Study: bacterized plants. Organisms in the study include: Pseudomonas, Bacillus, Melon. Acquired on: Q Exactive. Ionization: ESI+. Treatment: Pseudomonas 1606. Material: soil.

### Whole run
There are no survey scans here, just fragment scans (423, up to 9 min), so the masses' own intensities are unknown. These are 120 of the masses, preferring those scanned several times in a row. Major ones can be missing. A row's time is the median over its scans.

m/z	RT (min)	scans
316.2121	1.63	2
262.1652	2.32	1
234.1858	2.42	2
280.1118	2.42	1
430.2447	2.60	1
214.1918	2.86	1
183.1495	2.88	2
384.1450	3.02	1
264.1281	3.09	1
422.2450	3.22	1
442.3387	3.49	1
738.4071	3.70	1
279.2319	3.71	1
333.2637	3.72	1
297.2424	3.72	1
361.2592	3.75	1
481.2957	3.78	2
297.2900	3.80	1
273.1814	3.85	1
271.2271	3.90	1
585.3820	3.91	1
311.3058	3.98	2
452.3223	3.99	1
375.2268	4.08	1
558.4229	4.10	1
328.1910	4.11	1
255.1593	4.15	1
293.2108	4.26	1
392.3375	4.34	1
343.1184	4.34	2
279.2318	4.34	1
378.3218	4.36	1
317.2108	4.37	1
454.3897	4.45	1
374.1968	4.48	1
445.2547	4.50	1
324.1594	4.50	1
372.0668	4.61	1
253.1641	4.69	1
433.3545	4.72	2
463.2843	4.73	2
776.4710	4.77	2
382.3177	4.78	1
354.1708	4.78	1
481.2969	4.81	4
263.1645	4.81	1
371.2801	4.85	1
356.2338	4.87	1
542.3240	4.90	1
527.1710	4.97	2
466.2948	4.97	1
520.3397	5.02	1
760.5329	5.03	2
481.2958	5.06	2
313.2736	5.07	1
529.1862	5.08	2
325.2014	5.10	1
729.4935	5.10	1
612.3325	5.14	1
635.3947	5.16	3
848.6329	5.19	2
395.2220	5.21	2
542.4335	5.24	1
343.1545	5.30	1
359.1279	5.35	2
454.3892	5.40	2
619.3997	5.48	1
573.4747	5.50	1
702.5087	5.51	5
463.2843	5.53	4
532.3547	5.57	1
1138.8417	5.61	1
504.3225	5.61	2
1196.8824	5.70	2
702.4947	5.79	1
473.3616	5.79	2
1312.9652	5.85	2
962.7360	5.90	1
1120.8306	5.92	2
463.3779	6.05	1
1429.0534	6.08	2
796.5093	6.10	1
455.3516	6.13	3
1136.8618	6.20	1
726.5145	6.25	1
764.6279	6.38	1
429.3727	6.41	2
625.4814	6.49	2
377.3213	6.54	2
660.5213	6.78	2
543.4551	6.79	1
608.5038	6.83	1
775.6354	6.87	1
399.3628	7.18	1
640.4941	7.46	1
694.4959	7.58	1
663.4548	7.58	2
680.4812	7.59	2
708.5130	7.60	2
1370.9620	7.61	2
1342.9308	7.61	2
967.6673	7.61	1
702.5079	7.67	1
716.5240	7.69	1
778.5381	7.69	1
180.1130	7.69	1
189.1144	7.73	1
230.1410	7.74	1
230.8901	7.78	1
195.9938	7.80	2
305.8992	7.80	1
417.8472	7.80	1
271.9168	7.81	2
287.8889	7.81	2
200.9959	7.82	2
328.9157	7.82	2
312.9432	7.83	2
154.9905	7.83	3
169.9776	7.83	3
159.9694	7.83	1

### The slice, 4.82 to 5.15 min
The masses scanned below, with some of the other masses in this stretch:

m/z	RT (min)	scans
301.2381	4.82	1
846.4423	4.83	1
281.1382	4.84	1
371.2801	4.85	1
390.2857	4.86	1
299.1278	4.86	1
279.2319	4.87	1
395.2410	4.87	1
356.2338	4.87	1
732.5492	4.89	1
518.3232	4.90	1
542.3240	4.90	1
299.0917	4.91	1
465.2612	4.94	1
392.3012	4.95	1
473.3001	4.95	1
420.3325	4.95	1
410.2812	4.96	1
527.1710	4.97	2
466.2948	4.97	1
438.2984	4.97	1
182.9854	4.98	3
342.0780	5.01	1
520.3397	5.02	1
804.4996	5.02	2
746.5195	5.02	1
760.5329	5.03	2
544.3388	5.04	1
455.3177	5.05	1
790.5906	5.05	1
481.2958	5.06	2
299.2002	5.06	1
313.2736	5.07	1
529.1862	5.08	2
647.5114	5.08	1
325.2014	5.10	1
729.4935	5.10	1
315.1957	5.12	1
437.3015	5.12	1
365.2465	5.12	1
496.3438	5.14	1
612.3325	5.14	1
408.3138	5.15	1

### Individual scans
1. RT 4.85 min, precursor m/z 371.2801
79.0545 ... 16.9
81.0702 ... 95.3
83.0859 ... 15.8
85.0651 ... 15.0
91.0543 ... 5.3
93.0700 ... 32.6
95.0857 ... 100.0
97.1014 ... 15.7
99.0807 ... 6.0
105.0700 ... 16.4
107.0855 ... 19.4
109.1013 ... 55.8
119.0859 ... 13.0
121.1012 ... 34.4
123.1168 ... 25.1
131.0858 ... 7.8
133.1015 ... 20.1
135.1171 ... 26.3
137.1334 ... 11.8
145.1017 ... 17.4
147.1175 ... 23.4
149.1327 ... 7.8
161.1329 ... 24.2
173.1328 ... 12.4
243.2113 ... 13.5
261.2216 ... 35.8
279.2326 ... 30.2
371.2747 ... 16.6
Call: Ion formula probably C21H39O5+. This scan alone may not settle the call. Confidence 0.75.
Peaks: 79.0545 C6H7+; 81.0702 C6H9+; 83.0859 C6H11+; 85.0651 C5H9O+; 91.0543 C7H7+; 93.0700 C7H9+; 95.0857 C7H11+; 97.1014 C7H13+; 99.0807 C6H11O+; 105.0700 C8H9+; 107.0855 C8H11+; 109.1013 C8H13+; 119.0859 C9H11+; 121.1012 C9H13+; 123.1168 C9H15+; 131.0858 C10H11+; 133.1015 C10H13+; 135.1171 C10H15+; 137.1334 C10H17+; 145.1017 C11H13+; 147.1175 C11H15+; 149.1327 C11H17+; 161.1329 C12H17+; 173.1328 C13H17+; 243.2113 C18H27+; 261.2216 C18H29O+; 279.2326 C18H31O2+

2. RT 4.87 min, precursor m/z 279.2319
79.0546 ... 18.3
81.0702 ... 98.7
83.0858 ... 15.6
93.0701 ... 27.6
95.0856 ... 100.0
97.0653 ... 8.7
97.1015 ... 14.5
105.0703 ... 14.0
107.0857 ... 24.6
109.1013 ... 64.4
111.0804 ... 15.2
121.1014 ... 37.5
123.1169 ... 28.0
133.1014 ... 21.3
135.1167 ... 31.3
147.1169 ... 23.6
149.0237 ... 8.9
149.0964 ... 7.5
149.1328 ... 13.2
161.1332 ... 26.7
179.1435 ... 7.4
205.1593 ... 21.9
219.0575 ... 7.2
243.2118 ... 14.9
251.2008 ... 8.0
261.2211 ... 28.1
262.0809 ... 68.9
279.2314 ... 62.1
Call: Probably FA 18:3, C18H30O2, as [M+H]+. Confidence 0.80.
Peaks: 79.0546 C6H7+; 81.0702 C6H9+; 83.0858 C6H11+; 93.0701 C7H9+; 95.0856 C7H11+; 97.0653 C6H9O+; 97.1015 C7H13+; 105.0703 C8H9+; 107.0857 C8H11+; 109.1013 C8H13+; 111.0804 C7H11O+; 121.1014 C9H13+; 123.1169 C9H15+; 133.1014 C10H13+; 135.1167 C10H15+; 147.1169 C11H15+; 149.0964 C10H13O+; 149.1328 C11H17+; 161.1332 C12H17+; 179.1435 C12H19O+; 205.1593 C14H21O+; 243.2118 C18H27+; 251.2008 C16H27O2+; 261.2211 C18H29O+; 279.2314 C18H31O2+ (precursor)

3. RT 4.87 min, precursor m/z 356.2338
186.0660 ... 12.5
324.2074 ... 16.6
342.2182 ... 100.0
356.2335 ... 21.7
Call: Likely formula C21H29N3O2 ([M+H]+, ion C21H30N3O2+). Confidence 0.89.
Peaks: 186.0660 C10H8N3O+; 324.2074 C20H26N3O+; 342.2182 C20H28N3O2+; 356.2335 C21H30N3O2+ (precursor)

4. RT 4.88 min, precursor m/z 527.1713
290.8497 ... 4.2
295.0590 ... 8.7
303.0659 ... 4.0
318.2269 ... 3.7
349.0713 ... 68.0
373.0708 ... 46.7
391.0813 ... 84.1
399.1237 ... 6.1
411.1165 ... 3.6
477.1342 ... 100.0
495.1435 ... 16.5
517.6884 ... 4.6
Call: Neutral losses: CH4O to 495.1435. Formula candidates: C31H27O8+, score 0.24.

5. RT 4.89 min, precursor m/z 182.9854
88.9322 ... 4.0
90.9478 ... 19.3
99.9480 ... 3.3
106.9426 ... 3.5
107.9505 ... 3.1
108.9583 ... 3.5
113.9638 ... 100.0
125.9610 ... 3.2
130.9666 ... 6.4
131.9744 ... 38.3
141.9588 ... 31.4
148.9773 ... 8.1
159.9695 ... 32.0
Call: Likely inorganic or metal-containing ion. Confidence 0.80.

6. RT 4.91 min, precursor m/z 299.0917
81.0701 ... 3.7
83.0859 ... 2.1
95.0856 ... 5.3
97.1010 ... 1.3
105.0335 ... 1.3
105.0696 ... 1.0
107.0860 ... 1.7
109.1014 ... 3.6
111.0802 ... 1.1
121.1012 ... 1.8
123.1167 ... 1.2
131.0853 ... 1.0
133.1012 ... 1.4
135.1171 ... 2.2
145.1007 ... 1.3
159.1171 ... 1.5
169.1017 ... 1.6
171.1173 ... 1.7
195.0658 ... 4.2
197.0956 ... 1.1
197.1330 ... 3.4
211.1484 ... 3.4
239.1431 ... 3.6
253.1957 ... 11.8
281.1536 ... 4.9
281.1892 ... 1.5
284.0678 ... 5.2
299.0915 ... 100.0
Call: Ion formula probably C17H15O5+. This scan alone may not settle the call.

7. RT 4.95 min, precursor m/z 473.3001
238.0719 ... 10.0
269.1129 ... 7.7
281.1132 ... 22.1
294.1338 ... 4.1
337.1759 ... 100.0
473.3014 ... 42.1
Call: Formula candidates: C27H41N2O5+, score 0.18.

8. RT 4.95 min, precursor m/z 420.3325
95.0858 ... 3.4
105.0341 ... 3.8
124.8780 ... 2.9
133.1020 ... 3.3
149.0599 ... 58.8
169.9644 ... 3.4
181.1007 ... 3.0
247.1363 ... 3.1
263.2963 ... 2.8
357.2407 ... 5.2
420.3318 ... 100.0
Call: Likely formula C22H42O6 ([M+NH4]+, ion C22H46NO6+). This scan alone may not settle the call. Confidence 0.73.
Peaks: 95.0858 C7H11+; 105.0341 C7H5O+; 133.1020 C10H13+; 149.0599 C9H9O2+; 181.1007 C14H13+; 420.3318 C22H46NO6+ (precursor)

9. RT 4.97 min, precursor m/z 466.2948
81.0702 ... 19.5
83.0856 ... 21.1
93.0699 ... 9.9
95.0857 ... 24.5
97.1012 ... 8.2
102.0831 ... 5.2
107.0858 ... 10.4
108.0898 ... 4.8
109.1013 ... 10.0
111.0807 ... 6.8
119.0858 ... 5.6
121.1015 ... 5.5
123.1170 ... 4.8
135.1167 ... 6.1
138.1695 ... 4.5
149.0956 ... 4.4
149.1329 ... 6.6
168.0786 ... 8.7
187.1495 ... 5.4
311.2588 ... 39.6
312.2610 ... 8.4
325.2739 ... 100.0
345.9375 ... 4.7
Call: Level 3: LPE 17:1 | C22H44NO7P | [M+H]+. Double-bond position and branching are not determined.
Peaks: 81.0702 C6H9+; 83.0856 C6H11+; 93.0699 C7H9+; 95.0857 C7H11+; 97.1012 C7H13+; 107.0858 C8H11+; 109.1013 C8H13+; 111.0807 C7H11O+; 119.0858 C9H11+; 121.1015 C9H13+; 123.1170 C9H15+; 135.1167 C10H15+; 149.0956 C10H13O+; 149.1329 C11H17+; 168.0786 C5H15NO3P+; 187.1495 C14H19+; 311.2588 C19H35O3+; 325.2739 C20H37O3+

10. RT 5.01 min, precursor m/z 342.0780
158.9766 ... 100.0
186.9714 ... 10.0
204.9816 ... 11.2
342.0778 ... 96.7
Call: Best structure, with high confidence: Propiconazole, CCCC1COC(Cn2cncn2)(c2ccc(Cl)cc2Cl)O1 (C15H17Cl2N3O2, [M+H]+). Confidence 0.95.
Peaks: 158.9766 C7H5Cl2+; 186.9714 C8H5Cl2O+; 204.9816 C8H7Cl2O2+; 342.0778 C15H18Cl2N3O2+ (precursor)
Structure candidates for C15H17Cl2N3O2 [M+H]+, most likely first: Propiconazole, CCCC1COC(Cn2cncn2)(c2ccc(Cl)cc2Cl)O1: 0.95; other: 0.05

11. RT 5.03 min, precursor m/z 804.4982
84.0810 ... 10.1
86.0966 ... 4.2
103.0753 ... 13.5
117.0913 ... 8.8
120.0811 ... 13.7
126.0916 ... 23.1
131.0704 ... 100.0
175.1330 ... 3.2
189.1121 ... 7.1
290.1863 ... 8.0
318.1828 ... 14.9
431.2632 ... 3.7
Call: Low-mass fragments fit 120.0811 C8H10N+, 84.0810 C5H10N+.

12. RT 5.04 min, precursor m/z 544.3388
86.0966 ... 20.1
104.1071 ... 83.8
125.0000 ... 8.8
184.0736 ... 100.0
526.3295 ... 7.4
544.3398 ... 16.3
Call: lysophosphatidylcholine; LPC 20:4; C28H50NO7P; [M+H]+.
Peaks: 86.0966 C5H12N+; 104.1071 C5H14NO+; 125.0000 C2H6O4P+; 184.0736 C5H15NO4P+; 526.3295 C28H49NO6P+; 544.3398 C28H51NO7P+ (precursor)

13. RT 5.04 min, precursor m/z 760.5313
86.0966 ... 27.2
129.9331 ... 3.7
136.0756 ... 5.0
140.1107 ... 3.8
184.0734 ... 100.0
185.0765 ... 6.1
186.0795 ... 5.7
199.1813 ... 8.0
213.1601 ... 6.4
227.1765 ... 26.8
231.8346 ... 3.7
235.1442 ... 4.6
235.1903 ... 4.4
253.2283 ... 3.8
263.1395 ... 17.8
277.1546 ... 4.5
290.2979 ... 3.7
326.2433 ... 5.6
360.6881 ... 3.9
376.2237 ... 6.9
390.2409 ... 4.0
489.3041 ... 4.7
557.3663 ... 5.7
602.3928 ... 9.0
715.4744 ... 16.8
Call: Ion formula probably C42H76NNaO7P+. This scan alone may not settle the call. Confidence 0.72.
Peaks: 86.0966 C5H12N+; 136.0756 C8H10NO+; 235.1903 C12H27O4+; 602.3928 C33H58NNaO5P+

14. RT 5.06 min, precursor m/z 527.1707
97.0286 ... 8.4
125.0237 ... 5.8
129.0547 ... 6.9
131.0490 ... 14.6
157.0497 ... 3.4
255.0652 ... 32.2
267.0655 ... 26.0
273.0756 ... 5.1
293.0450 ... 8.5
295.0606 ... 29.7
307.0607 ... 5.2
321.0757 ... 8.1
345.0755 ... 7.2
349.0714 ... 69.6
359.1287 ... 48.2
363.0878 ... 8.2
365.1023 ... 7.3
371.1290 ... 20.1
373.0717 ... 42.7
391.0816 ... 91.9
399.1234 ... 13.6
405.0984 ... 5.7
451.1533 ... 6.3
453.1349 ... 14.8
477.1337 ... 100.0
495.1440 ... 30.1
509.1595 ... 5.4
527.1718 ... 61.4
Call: Ion formula probably C31H27O8+. This ion alone may not settle the call. Confidence 0.66.
Peaks: 97.0286 C5H5O2+; 125.0237 C6H5O3+; 129.0547 C6H9O3+; 131.0490 C9H7O+; 255.0652 C15H11O4+; 267.0655 C16H11O4+; 273.0756 C15H13O5+; 293.0450 C17H9O5+; 295.0606 C17H11O5+; 307.0607 C18H11O5+; 321.0757 C19H13O5+; 345.0755 C21H13O5+; 349.0714 C20H13O6+; 359.1287 C23H19O4+; 363.0878 C21H15O6+; 365.1023 C21H17O6+; 371.1290 C24H19O4+; 373.0717 C22H13O6+; 391.0816 C22H15O7+; 399.1234 C25H19O5+; 405.0984 C23H17O7+; 451.1533 C29H23O5+; 453.1349 C28H21O6+; 477.1337 C30H21O6+; 495.1440 C30H23O7+; 509.1595 C31H25O7+; 527.1718 C31H27O8+ (precursor)

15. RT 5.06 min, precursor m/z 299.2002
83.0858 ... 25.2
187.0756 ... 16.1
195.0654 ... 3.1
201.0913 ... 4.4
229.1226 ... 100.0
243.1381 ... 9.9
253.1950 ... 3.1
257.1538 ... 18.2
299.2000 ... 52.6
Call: Composition C20H27O2+; not identified further. Confidence 1.00.
Peaks: 83.0858 C6H11+; 187.0756 C12H11O2+; 201.0913 C13H13O2+; 229.1226 C15H17O2+; 243.1381 C16H19O2+; 257.1538 C17H21O2+; 299.2000 C20H27O2+ (precursor)

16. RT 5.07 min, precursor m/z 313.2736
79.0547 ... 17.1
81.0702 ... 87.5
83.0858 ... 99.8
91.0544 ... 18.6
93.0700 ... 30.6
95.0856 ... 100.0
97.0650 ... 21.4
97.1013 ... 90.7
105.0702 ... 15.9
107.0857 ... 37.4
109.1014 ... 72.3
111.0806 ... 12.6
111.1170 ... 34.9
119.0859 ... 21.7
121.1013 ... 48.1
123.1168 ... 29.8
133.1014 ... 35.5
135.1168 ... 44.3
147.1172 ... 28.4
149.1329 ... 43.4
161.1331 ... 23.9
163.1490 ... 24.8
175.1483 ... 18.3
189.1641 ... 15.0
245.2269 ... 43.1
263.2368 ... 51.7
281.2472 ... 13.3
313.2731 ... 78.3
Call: Composition C19H37O3+; not identified further. Confidence 0.99.
Peaks: 79.0547 C6H7+; 81.0702 C6H9+; 83.0858 C6H11+; 91.0544 C7H7+; 93.0700 C7H9+; 95.0856 C7H11+; 97.0650 C6H9O+; 97.1013 C7H13+; 105.0702 C8H9+; 107.0857 C8H11+; 109.1014 C8H13+; 111.0806 C7H11O+; 111.1170 C8H15+; 119.0859 C9H11+; 121.1013 C9H13+; 123.1168 C9H15+; 133.1014 C10H13+; 135.1168 C10H15+; 147.1172 C11H15+; 149.1329 C11H17+; 161.1331 C12H17+; 163.1490 C12H19+; 245.2269 C18H29+; 263.2368 C18H31O+; 281.2472 C18H33O2+; 313.2731 C19H37O3+ (precursor)

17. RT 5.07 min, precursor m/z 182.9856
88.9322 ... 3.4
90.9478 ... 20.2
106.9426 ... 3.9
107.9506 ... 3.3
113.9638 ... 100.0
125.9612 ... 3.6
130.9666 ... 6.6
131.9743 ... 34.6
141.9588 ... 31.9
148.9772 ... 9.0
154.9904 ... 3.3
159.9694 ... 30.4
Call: Likely inorganic or metal-containing ion. Confidence 0.80.

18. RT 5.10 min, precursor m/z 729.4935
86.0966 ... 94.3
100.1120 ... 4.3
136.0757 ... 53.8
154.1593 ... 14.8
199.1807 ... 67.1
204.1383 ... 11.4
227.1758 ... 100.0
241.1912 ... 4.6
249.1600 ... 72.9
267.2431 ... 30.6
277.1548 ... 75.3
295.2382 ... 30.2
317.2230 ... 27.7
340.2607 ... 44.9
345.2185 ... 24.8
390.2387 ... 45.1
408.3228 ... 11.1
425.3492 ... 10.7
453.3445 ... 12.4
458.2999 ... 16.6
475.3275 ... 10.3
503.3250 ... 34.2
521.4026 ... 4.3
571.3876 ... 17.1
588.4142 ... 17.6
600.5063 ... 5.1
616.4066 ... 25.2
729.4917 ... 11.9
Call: Likely formula C39H64N6O7 ([M+H]+, ion C39H65N6O7+). Confidence 0.98. Likely class: Carboxylic acids and derivatives.
Peaks: 86.0966 C5H12N+; 100.1120 C6H14N+; 136.0757 C8H10NO+; 154.1593 C10H20N+; 199.1807 C11H23N2O+; 204.1383 C13H18NO+; 227.1758 C12H23N2O2+; 241.1912 C13H25N2O2+; 249.1600 C14H21N2O2+; 267.2431 C16H31N2O+; 277.1548 C15H21N2O3+; 295.2382 C17H31N2O2+; 317.2230 C19H29N2O2+; 340.2607 C18H34N3O3+; 345.2185 C20H29N2O3+; 390.2387 C21H32N3O4+; 408.3228 C23H42N3O3+; 425.3492 C23H45N4O3+; 453.3445 C24H45N4O4+; 503.3250 C27H43N4O5+; 616.4066 C33H54N5O6+; 729.4917 C39H65N6O7+ (precursor)

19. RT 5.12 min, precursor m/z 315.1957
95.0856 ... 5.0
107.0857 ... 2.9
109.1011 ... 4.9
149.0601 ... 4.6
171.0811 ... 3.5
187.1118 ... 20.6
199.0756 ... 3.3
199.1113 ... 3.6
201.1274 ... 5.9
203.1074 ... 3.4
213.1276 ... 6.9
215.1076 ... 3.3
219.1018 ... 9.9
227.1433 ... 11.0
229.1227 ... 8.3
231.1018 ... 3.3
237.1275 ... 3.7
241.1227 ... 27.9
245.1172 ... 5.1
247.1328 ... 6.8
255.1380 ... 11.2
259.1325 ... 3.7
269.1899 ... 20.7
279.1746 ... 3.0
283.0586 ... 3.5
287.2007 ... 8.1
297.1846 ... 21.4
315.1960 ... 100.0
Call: Composition C20H27O3+; not identified further. Confidence 1.00.
Peaks: 95.0856 C7H11+; 107.0857 C8H11+; 109.1011 C8H13+; 149.0601 C9H9O2+; 171.0811 C12H11O+; 187.1118 C13H15O+; 199.0756 C13H11O2+; 199.1113 C14H15O+; 201.1274 C14H17O+; 203.1074 C13H15O2+; 213.1276 C15H17O+; 215.1076 C14H15O2+; 219.1018 C13H15O3+; 227.1433 C16H19O+; 229.1227 C15H17O2+; 231.1018 C14H15O3+; 237.1275 C17H17O+; 241.1227 C16H17O2+; 245.1172 C15H17O3+; 247.1328 C15H19O3+; 255.1380 C17H19O2+; 259.1325 C16H19O3+; 269.1899 C19H25O+; 279.1746 C20H23O+; 287.2007 C19H27O2+; 297.1846 C20H25O2+; 315.1960 C20H27O3+ (precursor)

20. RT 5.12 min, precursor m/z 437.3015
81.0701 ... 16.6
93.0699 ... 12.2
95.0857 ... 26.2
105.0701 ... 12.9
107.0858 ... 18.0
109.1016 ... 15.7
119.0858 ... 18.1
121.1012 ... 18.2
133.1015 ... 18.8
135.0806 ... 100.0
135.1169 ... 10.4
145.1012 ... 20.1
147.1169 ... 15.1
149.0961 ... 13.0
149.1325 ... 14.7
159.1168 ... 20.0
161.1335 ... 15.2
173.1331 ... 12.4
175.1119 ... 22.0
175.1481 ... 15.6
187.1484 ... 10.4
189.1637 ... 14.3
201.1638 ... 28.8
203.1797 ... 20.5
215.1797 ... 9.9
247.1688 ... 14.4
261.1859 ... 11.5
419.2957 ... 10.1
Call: Composition C29H41O3+; not identified further. Confidence 0.98.
Peaks: 81.0701 C6H9+; 93.0699 C7H9+; 95.0857 C7H11+; 105.0701 C8H9+; 107.0858 C8H11+; 109.1016 C8H13+; 119.0858 C9H11+; 121.1012 C9H13+; 133.1015 C10H13+; 135.0806 C9H11O+; 135.1169 C10H15+; 145.1012 C11H13+; 147.1169 C11H15+; 149.0961 C10H13O+; 149.1325 C11H17+; 159.1168 C12H15+; 161.1335 C12H17+; 173.1331 C13H17+; 175.1119 C12H15O+; 175.1481 C13H19+; 187.1484 C14H19+; 189.1637 C14H21+; 201.1638 C15H21+; 203.1797 C15H23+; 215.1797 C16H23+; 247.1688 C16H23O2+; 261.1859 C17H25O2+; 419.2957 C29H39O2+

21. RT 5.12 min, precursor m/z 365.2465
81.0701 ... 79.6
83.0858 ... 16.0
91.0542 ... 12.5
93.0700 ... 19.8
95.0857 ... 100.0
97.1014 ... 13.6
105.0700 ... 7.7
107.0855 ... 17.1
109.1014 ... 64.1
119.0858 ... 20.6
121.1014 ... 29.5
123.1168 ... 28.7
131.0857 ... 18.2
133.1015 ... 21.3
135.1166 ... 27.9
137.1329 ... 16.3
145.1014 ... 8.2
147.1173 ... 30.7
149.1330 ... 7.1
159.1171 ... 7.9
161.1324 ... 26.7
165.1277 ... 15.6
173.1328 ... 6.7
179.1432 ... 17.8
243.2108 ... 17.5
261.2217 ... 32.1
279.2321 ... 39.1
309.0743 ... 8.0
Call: Ion formula probably C25H33O2+. This ion alone may not settle the call. Confidence 0.65.
Peaks: 81.0701 C6H9+; 83.0858 C6H11+; 91.0542 C7H7+; 93.0700 C7H9+; 95.0857 C7H11+; 97.1014 C7H13+; 105.0700 C8H9+; 107.0855 C8H11+; 109.1014 C8H13+; 119.0858 C9H11+; 121.1014 C9H13+; 123.1168 C9H15+; 131.0857 C10H11+; 133.1015 C10H13+; 135.1166 C10H15+; 137.1329 C10H17+; 145.1014 C11H13+; 147.1173 C11H15+; 149.1330 C11H17+; 159.1171 C12H15+; 161.1324 C12H17+; 165.1277 C11H17O+; 173.1328 C13H17+; 179.1432 C12H19O+; 243.2108 C18H27+; 261.2217 C18H29O+

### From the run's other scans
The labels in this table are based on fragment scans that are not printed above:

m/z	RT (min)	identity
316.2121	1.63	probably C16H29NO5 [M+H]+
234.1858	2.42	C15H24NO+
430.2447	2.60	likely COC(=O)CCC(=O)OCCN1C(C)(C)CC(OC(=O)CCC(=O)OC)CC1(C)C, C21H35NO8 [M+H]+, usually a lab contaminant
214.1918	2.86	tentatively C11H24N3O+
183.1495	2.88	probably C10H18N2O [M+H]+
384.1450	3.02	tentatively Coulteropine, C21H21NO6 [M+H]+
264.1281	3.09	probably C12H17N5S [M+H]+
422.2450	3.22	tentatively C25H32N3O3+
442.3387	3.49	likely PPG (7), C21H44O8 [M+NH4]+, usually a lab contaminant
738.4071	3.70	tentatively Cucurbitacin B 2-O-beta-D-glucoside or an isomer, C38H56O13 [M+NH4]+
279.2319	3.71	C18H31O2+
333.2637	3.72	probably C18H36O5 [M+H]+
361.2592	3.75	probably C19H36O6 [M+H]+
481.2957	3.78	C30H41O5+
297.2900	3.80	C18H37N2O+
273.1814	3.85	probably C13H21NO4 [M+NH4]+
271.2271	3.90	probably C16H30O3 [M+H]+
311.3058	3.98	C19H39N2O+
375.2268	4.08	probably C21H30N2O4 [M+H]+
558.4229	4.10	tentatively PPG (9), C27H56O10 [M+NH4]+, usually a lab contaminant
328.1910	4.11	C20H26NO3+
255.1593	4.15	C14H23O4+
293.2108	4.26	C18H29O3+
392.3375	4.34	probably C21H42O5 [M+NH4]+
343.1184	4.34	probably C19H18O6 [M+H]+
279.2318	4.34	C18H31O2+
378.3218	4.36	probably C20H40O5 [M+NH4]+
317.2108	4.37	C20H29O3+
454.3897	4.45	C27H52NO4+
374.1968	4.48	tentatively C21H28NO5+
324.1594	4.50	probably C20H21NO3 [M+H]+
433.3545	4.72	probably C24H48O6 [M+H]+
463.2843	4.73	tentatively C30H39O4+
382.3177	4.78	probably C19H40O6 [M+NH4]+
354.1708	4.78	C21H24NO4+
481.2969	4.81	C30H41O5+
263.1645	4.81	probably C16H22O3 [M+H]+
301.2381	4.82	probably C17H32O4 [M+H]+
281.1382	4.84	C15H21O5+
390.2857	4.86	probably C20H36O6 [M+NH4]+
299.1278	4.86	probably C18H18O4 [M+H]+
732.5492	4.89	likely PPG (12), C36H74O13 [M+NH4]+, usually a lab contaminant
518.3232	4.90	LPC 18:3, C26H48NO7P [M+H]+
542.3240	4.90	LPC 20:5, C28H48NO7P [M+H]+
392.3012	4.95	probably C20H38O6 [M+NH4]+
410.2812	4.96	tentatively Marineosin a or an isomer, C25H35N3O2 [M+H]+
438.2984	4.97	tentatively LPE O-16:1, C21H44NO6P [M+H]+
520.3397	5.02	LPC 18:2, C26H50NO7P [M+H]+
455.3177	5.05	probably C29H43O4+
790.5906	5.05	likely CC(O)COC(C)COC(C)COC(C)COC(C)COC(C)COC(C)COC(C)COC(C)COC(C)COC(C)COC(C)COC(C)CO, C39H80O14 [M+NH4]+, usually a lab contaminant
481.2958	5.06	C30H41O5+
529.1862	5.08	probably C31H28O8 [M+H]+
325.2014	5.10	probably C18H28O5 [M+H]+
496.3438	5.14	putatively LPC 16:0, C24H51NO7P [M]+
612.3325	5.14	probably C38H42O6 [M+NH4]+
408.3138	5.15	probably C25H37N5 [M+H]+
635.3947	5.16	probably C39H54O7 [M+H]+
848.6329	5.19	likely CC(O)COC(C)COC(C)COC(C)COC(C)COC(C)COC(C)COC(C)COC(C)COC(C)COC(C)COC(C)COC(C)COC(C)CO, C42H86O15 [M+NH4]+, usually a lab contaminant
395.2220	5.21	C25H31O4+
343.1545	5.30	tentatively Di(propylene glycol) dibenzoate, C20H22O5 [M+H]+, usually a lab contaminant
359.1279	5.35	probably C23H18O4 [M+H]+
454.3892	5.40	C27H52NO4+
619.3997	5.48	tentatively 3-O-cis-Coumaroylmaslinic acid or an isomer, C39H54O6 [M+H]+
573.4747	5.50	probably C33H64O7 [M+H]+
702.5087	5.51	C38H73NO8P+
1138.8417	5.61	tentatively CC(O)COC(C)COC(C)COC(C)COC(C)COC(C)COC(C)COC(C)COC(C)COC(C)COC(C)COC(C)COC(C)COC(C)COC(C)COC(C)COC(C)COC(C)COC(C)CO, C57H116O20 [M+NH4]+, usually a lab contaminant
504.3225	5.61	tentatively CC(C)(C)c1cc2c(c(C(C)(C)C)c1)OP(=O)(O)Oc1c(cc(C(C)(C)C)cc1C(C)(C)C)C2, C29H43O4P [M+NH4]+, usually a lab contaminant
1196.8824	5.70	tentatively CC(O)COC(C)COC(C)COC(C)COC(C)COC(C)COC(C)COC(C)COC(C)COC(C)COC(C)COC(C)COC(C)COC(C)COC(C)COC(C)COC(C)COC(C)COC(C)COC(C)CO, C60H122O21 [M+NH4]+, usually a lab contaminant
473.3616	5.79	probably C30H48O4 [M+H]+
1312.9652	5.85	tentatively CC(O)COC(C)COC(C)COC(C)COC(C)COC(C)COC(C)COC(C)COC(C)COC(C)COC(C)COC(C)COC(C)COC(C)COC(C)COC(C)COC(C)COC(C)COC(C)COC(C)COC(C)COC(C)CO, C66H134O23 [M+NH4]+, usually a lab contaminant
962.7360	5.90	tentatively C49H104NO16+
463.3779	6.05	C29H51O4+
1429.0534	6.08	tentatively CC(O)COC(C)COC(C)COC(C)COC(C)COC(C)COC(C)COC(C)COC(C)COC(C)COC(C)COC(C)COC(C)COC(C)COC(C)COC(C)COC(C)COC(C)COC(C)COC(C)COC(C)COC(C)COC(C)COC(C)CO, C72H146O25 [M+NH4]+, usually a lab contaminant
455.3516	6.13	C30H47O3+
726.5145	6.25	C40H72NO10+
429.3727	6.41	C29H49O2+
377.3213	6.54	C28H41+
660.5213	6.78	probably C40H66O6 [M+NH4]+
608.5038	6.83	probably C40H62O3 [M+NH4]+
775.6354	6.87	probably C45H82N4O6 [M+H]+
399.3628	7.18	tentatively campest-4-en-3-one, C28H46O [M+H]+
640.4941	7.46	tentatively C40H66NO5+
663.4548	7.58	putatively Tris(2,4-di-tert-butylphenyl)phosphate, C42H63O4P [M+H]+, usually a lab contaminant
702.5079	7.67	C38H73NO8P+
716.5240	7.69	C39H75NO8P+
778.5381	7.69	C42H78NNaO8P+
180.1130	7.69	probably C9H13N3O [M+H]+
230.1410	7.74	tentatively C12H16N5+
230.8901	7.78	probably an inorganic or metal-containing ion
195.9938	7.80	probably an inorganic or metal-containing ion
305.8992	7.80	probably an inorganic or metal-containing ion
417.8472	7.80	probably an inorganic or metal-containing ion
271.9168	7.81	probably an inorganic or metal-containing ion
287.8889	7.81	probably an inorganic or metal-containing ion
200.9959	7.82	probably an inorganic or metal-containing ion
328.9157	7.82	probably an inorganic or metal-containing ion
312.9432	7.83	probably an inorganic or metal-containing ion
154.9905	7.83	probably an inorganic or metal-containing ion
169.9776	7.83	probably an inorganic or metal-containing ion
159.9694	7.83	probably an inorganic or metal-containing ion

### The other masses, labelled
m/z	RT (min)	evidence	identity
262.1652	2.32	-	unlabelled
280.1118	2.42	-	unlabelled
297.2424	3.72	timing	probably [M+H-2H2O]+ of the molecule that gives 333.2637 (C18H36O5)
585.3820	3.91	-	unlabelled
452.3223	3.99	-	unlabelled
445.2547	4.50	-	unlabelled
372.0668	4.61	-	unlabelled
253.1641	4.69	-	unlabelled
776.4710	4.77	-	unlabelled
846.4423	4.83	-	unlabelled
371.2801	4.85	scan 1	tentatively C21H39O5+
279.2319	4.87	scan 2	likely FA 18:3, C18H30O2 [M+H]+
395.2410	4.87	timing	probably [M+Na]+ of the molecule that gives 390.2857 (C20H36O6)
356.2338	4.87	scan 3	probably C21H29N3O2 [M+H]+
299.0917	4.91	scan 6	tentatively C17H15O5+
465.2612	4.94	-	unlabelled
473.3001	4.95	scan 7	unlabelled
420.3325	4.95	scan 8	probably C22H42O6 [M+NH4]+
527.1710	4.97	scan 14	tentatively C31H27O8+
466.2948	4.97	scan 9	LPE 17:1, C22H44NO7P [M+H]+
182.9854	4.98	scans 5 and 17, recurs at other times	probably an inorganic or metal-containing ion (perhaps background, or a peak's tail)
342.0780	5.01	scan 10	Propiconazole, C15H17Cl2N3O2 [M+H]+
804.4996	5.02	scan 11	unlabelled
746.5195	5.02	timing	probably [M+NH4]+ of the molecule that gives 729.4935 (C39H64N6O7)
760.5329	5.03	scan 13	tentatively C42H76NNaO7P+
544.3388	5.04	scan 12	LPC 20:4, C28H50NO7P [M+H]+
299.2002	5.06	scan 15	C20H27O2+
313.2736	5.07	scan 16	C19H37O3+
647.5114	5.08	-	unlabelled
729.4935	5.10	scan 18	probably C39H64N6O7 [M+H]+
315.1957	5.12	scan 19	C20H27O3+
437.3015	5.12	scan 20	C29H41O3+
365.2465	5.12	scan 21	tentatively C25H33O2+
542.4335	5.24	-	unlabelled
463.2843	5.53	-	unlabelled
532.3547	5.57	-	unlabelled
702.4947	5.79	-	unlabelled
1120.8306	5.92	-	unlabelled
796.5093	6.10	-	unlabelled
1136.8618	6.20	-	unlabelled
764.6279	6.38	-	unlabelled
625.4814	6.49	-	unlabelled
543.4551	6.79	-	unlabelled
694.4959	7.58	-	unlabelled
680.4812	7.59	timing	probably [M+NH4]+ of the molecule that gives 663.4548 (putatively Tris(2,4-di-tert-butylphenyl)phosphate), usually a lab contaminant
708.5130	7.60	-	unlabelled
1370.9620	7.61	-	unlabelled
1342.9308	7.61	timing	probably [2M+NH4]+ of the molecule that gives 663.4548 (putatively Tris(2,4-di-tert-butylphenyl)phosphate), usually a lab contaminant
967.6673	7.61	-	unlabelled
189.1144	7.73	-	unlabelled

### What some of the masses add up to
- At 3.72 min, 2 masses probably come from one molecule, C18H36O5: 333.2637 [M+H]+ and 297.2424 [M+H-2H2O]+.
- At 4.86 min, 2 masses probably come from one molecule, C20H36O6: 390.2857 [M+NH4]+ and 395.2410 [M+Na]+.
- At 5.10 min, 2 masses probably come from one molecule, C39H64N6O7: 729.4935 [M+H]+ and 746.5195 [M+NH4]+.
- At 7.58 min, 3 masses probably come from one molecule, putatively Tris(2,4-di-tert-butylphenyl)phosphate (C42H63O4P), usually a lab contaminant: 663.4548 [M+H]+, 680.4812 [M+NH4]+ and 1342.9308 [2M+NH4]+.